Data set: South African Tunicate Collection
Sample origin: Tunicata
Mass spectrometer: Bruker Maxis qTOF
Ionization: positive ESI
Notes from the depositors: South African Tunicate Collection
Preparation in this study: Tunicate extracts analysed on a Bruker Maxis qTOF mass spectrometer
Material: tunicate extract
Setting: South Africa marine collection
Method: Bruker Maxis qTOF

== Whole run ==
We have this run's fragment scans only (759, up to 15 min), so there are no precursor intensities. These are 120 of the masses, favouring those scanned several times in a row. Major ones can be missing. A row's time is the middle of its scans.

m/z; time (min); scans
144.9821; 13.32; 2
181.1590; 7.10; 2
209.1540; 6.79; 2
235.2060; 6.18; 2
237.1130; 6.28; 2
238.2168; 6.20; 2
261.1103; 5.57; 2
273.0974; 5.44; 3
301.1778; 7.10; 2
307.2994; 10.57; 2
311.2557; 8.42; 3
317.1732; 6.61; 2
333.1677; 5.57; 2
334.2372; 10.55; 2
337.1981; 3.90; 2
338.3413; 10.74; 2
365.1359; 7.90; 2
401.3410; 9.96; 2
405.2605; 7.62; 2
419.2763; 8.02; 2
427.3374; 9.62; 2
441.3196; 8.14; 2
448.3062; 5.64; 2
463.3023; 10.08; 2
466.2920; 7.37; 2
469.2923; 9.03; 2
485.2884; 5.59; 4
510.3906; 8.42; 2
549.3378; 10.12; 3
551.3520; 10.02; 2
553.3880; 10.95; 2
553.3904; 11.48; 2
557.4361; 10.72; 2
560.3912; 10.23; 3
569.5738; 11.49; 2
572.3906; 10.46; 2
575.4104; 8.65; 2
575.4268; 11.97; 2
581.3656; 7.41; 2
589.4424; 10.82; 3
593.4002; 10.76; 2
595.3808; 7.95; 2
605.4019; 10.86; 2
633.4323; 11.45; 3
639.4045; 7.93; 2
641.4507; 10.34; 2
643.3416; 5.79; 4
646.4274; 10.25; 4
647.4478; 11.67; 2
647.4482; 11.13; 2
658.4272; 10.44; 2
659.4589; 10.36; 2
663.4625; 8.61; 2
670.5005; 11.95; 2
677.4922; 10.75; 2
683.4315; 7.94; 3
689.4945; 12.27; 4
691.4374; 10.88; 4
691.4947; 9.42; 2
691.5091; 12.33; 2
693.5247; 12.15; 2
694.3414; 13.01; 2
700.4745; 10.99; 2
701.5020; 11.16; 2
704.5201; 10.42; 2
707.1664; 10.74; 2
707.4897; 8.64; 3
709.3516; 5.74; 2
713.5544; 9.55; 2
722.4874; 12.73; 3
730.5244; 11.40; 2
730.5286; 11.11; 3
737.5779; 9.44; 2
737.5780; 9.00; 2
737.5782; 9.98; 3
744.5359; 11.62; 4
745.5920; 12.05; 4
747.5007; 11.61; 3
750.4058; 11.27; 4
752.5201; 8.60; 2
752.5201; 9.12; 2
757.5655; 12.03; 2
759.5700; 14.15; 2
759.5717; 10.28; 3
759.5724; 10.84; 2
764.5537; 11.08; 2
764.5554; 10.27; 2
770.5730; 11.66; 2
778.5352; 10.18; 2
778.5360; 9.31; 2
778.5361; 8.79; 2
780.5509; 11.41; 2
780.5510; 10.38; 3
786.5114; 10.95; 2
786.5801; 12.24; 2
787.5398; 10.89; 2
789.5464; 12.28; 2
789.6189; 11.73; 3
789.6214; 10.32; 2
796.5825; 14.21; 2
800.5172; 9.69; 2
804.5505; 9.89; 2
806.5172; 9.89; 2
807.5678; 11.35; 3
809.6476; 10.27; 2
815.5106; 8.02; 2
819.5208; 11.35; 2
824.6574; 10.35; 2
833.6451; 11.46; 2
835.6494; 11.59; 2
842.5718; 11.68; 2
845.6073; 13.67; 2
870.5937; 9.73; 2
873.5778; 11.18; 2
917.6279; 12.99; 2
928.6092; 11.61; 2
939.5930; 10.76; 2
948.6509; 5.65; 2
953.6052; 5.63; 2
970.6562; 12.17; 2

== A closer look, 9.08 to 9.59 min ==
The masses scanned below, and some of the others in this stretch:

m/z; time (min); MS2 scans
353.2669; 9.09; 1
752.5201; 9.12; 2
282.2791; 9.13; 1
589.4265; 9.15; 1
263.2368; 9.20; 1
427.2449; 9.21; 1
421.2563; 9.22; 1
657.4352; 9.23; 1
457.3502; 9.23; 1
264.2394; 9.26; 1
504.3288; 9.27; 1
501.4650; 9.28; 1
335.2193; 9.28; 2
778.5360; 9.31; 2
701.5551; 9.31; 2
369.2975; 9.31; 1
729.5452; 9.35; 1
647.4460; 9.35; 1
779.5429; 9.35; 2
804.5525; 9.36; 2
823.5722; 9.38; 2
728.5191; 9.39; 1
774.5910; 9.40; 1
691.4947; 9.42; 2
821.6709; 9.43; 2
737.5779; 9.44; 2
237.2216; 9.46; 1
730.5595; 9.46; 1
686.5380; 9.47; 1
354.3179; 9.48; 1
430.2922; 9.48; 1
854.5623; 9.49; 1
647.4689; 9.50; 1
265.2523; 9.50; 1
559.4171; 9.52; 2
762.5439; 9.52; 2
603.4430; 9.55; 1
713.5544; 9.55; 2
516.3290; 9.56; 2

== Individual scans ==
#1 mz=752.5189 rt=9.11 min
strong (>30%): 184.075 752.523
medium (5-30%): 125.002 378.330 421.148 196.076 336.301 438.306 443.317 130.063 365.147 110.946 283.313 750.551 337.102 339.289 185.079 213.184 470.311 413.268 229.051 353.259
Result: phosphatidylcholine; PC 34:5; C42H74NO8P; [M+H]+. Sum composition; the individual chains are not resolved.
Peaks: 752.523 = C42H75NO8P+ (precursor) | 339.289 = C21H39O3+ | 229.051 = C13H9O4+ | 213.184 = C13H25O2+ | 196.076 = C13H10NO+

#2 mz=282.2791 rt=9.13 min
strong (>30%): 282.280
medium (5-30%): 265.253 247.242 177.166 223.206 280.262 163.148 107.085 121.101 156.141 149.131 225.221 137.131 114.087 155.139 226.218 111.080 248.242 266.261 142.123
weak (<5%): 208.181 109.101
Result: Ion formula C18H36NO+; adduct and structure open.

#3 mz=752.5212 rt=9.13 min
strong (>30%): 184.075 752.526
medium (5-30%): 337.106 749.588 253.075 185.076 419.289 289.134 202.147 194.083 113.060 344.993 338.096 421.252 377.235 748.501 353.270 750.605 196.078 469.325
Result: Lipid: PC 34:5 (C42H74NO8P, [M+H]+).
Peaks: 752.526 = C42H75NO8P+ (precursor) | 421.252 = C24H38O4P+ | 377.235 = C22H33O5+ | 353.270 = C21H37O4+ | 194.083 = C10H12NO3+ | 113.060 = C6H9O2+

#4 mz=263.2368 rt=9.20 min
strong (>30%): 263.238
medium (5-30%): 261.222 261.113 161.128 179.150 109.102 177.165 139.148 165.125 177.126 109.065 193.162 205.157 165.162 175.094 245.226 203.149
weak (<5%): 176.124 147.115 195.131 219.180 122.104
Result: Best ion formula, uncertain: C18H31O+.

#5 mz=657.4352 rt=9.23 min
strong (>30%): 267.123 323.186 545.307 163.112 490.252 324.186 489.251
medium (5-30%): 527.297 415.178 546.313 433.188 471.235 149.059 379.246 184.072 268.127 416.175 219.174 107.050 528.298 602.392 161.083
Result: Tentatively CC(C)(C)c1cc(CCC(=O)OCC(CO)(CO)COC(=O)CCc2cc(C(C)(C)C)c(O)c(C(C)(C)C)c2)cc(C(C)(C)C)c1O (C39H60O8, [M+H]+). Class: Benzene and substituted derivatives.
Ranked candidates for C39H60O8 [M+H]+: CC(C)(C)c1cc(CCC(=O)OCC(CO)(CO)COC(=O)CCc2cc(C(C)(C)C)c(O)c(C(C)(C)C)c2)cc(C(C)(C)C)c1O, p=0.60 | CC(C)(C)c1cc(CCC(=O)OCC(C)(COC(=O)CCc2cc(C(C)(C)C)c(O)c(C(C)(C)C)c2)C(O)O)cc(C(C)(C)C)c1O, p=0.07 | other, p=0.33
Peaks: 489.251 = C27H37O8+ | 471.235 = C27H35O7+ | 433.188 = C23H29O8+ | 415.178 = C23H27O7+ | 379.246 = C22H35O5+ | 323.186 = C18H27O5+ | 267.123 = C14H19O5+ | 219.174 = C15H23O+ | 163.112 = C11H15O+ | 107.050 = C7H7O+

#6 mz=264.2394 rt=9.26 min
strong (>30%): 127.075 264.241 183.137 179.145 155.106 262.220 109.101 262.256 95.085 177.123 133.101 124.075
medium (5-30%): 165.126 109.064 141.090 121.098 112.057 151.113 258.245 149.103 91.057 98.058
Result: No confident match or formula.

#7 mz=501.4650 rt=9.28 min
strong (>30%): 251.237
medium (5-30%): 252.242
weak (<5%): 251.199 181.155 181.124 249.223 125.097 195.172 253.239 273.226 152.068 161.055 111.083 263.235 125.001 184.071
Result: Possibly a dimer of the ion at 251.237. Candidate ion formulas, none certain: C34H61O2+, score 0.45.

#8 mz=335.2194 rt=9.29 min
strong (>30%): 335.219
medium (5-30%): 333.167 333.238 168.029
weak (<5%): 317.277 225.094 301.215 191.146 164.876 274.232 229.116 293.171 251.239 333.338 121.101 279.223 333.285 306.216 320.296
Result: Best ion formula, uncertain: C18H32NaO4+. Another ion of the same compound would help confirm this.

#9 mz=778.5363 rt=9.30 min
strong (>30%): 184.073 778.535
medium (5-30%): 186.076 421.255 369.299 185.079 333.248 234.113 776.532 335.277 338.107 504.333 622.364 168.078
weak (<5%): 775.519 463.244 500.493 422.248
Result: PC 36:6, C44H76NO8P, [M+H]+; phosphatidylcholine by its class-specific fragments. Only the total of carbons and double bonds is known.
Peaks: 463.244 = C22H40O8P+ | 421.255 = C31H33O+ | 369.299 = C22H41O4+ | 335.277 = C25H35+ | 234.113 = C13H16NO3+ | 184.073 = C5H15NO4P+ | 168.078 = C5H15NO3P+

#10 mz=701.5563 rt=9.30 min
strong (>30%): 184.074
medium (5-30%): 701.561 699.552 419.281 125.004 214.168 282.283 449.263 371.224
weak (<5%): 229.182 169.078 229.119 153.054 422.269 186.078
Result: [M+H]+ of SM 34:2;O2, C39H77N2O6P (rule-based lipid annotation).
Peaks: 701.561 = C39H78N2O6P+ (precursor) | 184.074 = C5H15NO4P+

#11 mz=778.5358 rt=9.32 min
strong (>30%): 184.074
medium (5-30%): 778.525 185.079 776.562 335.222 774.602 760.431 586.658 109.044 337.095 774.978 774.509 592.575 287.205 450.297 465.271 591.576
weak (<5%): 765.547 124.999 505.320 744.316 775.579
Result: PC 36:6, C44H76NO8P, [M+H]+; phosphatidylcholine by its class-specific fragments. Only the total of carbons and double bonds is known.
Peaks: 450.297 = C22H45NO6P+ | 335.222 = C20H31O4+ | 184.074 = C5H15NO4P+ | 124.999 = C2H6O4P+

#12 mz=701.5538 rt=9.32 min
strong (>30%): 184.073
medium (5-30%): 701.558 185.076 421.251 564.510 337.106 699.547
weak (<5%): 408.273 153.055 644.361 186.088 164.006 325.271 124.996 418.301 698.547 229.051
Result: [M+H]+ of SM 34:2;O2, C39H77N2O6P.
Peaks: 701.558 = C39H78N2O6P+ (precursor) | 564.510 = C32H71NO4P+ | 184.073 = C5H15NO4P+ | 153.055 = C8H9O3+

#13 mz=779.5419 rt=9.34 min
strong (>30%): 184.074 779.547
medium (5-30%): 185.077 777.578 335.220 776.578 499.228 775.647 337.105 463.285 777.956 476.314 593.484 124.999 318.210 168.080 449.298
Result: Likely the lipid PC 36:6 (C44H76NO8P, [M+H]+). The selected precursor is its M+1 isotope peak.

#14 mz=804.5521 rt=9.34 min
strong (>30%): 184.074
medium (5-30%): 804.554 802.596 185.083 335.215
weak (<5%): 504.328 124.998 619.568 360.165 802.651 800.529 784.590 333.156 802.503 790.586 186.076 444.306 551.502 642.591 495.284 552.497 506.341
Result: Fragments are those of a phosphatidylcholine. Mass fits PC 38:7, C46H78NO8P, as [M+H]+. Only the total of carbons and double bonds is known.
Peaks: 804.554 = C46H79NO8P+ (precursor) | 619.568 = C40H75O4+ | 504.328 = C29H47NO4P+ | 184.074 = C5H15NO4P+

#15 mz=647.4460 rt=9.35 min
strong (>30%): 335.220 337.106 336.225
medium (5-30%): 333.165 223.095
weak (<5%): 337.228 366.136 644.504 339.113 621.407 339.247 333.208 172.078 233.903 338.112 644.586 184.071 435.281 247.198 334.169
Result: Ion formula C36H64NaO8+; adduct and structure open.
Peaks: 223.095 = C10H16NaO4+

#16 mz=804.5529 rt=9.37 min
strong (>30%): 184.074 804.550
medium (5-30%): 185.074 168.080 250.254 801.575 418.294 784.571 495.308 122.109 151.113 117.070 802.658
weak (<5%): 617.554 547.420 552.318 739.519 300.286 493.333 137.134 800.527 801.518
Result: Fragments are those of a phosphatidylcholine. Mass fits PC 38:7, C46H78NO8P, as [M+H]+.
Peaks: 804.550 = C46H79NO8P+ (precursor) | 418.294 = C25H40NO4+ | 250.254 = C17H32N+ | 184.074 = C5H15NO4P+ | 151.113 = C10H15O+ | 117.070 = C9H9+

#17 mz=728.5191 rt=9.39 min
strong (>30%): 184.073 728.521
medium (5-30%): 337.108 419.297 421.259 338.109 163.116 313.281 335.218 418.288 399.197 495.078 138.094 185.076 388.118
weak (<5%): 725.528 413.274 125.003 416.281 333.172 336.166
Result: Lipid: PC 32:3 (C40H74NO8P, [M+H]+).
Peaks: 728.521 = C40H75NO8P+ (precursor) | 184.073 = C5H15NO4P+

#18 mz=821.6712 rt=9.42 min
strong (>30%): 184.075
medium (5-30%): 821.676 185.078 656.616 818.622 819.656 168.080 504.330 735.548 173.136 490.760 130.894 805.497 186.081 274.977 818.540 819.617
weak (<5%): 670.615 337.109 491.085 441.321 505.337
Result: C45H94N2O8P+; most likely C45H90NO8P as [M+NH4]+. No structure assigned.
Peaks: 821.676 = C45H94N2O8P+ (precursor) | 670.615 = C44H80NO3+ | 168.080 = C12H10N+

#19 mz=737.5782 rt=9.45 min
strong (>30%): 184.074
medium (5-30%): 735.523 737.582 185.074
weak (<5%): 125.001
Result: Best ion formula, uncertain: C39H82N2O8P+.
Peaks: 737.582 = C39H82N2O8P+ (precursor) | 184.074 = C5H15NO4P+

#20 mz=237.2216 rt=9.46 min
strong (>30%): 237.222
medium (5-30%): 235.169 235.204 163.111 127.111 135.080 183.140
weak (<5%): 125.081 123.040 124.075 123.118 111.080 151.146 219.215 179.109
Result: Best ion formula, uncertain: C16H29O+. A better scan would help confirm this.

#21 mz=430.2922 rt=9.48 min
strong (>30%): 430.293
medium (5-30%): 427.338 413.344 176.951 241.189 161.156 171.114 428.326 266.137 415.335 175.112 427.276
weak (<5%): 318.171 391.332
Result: Best ion formula, uncertain: C24H41NNaO4+. Another ion of the same compound would help confirm this.

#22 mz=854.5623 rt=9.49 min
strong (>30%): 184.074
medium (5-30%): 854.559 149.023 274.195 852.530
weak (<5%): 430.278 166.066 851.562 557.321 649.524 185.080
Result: Best ion formula, uncertain: C48H82NNaO8P+. Another ion of the same compound would help confirm this.
Peaks: 854.559 = C48H82NNaO8P+ (precursor) | 166.066 = C12H8N+ | 149.023 = C8H5O3+

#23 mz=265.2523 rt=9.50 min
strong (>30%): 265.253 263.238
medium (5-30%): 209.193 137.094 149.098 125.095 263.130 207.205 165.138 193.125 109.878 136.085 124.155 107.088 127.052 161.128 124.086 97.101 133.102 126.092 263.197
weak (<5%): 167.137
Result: Best ion formula, uncertain: C18H33O+.

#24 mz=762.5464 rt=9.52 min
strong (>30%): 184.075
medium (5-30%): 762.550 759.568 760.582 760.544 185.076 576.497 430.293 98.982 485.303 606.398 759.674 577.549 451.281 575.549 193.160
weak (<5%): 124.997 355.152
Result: Level 3: PC O-36:7 | C44H76NO7P | [M+H]+.
Peaks: 762.550 = C44H77NO7P+ (precursor) | 606.398 = C34H57NO6P+ | 576.497 = C36H66NO4+ | 485.303 = C26H46O6P+ | 451.281 = C22H44O7P+ | 193.160 = C13H21O+

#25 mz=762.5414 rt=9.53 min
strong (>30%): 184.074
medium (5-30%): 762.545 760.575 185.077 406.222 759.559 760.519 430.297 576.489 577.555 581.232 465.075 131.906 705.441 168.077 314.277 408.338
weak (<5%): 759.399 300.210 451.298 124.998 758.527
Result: Level 3: PC O-36:7 | C44H76NO7P | [M+H]+. Sum composition; the individual chains are not resolved.
Peaks: 762.545 = C44H77NO7P+ (precursor) | 577.555 = C38H73O3+ | 451.298 = C26H44O4P+ | 184.074 = C5H15NO4P+ | 168.077 = C5H15NO3P+

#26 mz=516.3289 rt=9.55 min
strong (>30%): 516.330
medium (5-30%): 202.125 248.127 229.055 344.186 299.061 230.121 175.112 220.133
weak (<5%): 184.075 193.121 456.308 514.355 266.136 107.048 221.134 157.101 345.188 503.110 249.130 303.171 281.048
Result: Losses from the precursor: C2H4O2 to 456.308. Fragments with one fitting formula: 157.101 C12H13+.

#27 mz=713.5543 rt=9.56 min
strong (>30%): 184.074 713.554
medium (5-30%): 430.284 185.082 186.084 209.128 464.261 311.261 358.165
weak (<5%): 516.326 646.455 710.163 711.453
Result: Best ion formula, uncertain: C40H78N2O6P+. A better scan would help confirm this.
Peaks: 713.554 = C40H78N2O6P+ (precursor) | 209.128 = C11H17N2O2+ | 184.074 = C5H15NO4P+

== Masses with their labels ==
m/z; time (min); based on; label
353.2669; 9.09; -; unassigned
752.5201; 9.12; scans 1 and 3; PC 34:5, C42H74NO8P [M+H]+
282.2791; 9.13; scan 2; probably C18H36NO+
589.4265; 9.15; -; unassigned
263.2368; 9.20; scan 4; tentatively C18H31O+
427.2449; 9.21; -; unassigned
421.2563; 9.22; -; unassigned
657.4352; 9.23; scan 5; tentatively CC(C)(C)c1cc(CCC(=O)OCC(CO)(CO)COC(=O)CCc2cc(C(C)(C)C)c(O)c(C(C)(C)C)c2)cc(C(C)(C)C)c1O, C39H60O8 [M+H]+, usually a lab contaminant
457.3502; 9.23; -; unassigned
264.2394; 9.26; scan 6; unassigned
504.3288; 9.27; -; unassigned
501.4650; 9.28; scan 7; unassigned
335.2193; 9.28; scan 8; tentatively C18H32NaO4+
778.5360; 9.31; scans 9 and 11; PC 36:6, C44H76NO8P [M+H]+
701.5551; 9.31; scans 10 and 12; SM 34:2;O2, C39H77N2O6P [M+H]+
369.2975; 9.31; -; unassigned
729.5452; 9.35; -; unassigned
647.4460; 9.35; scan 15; C36H64NaO8+
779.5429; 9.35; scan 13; perhaps an isotope peak of C44H77NO8P+
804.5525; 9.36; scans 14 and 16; PC 38:7, C46H78NO8P [M+H]+
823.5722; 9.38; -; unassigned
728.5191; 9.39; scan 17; PC 32:3, C40H74NO8P [M+H]+
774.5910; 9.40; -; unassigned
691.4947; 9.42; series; likely a PEG-type polymer or detergent, one of a series 44.026 Da apart in neutral mass
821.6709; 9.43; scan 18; probably C45H90NO8P [M+NH4]+
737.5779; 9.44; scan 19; tentatively C39H82N2O8P+
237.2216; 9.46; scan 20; tentatively C16H29O+
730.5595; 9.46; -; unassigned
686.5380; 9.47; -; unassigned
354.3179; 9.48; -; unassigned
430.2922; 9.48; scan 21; tentatively C24H41NNaO4+
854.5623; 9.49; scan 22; tentatively C48H82NNaO8P+
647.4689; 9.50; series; likely a PEG-type polymer or detergent, one of a series 44.026 Da apart in neutral mass
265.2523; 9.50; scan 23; tentatively C18H33O+
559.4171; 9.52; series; likely a PEG-type polymer or detergent, one of a series 44.026 Da apart in neutral mass
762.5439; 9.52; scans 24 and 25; PC O-36:7, C44H76NO7P [M+H]+
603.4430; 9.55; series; likely a PEG-type polymer or detergent, one of a series 44.026 Da apart in neutral mass
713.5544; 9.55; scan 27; tentatively C40H78N2O6P+
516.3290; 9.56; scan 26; unassigned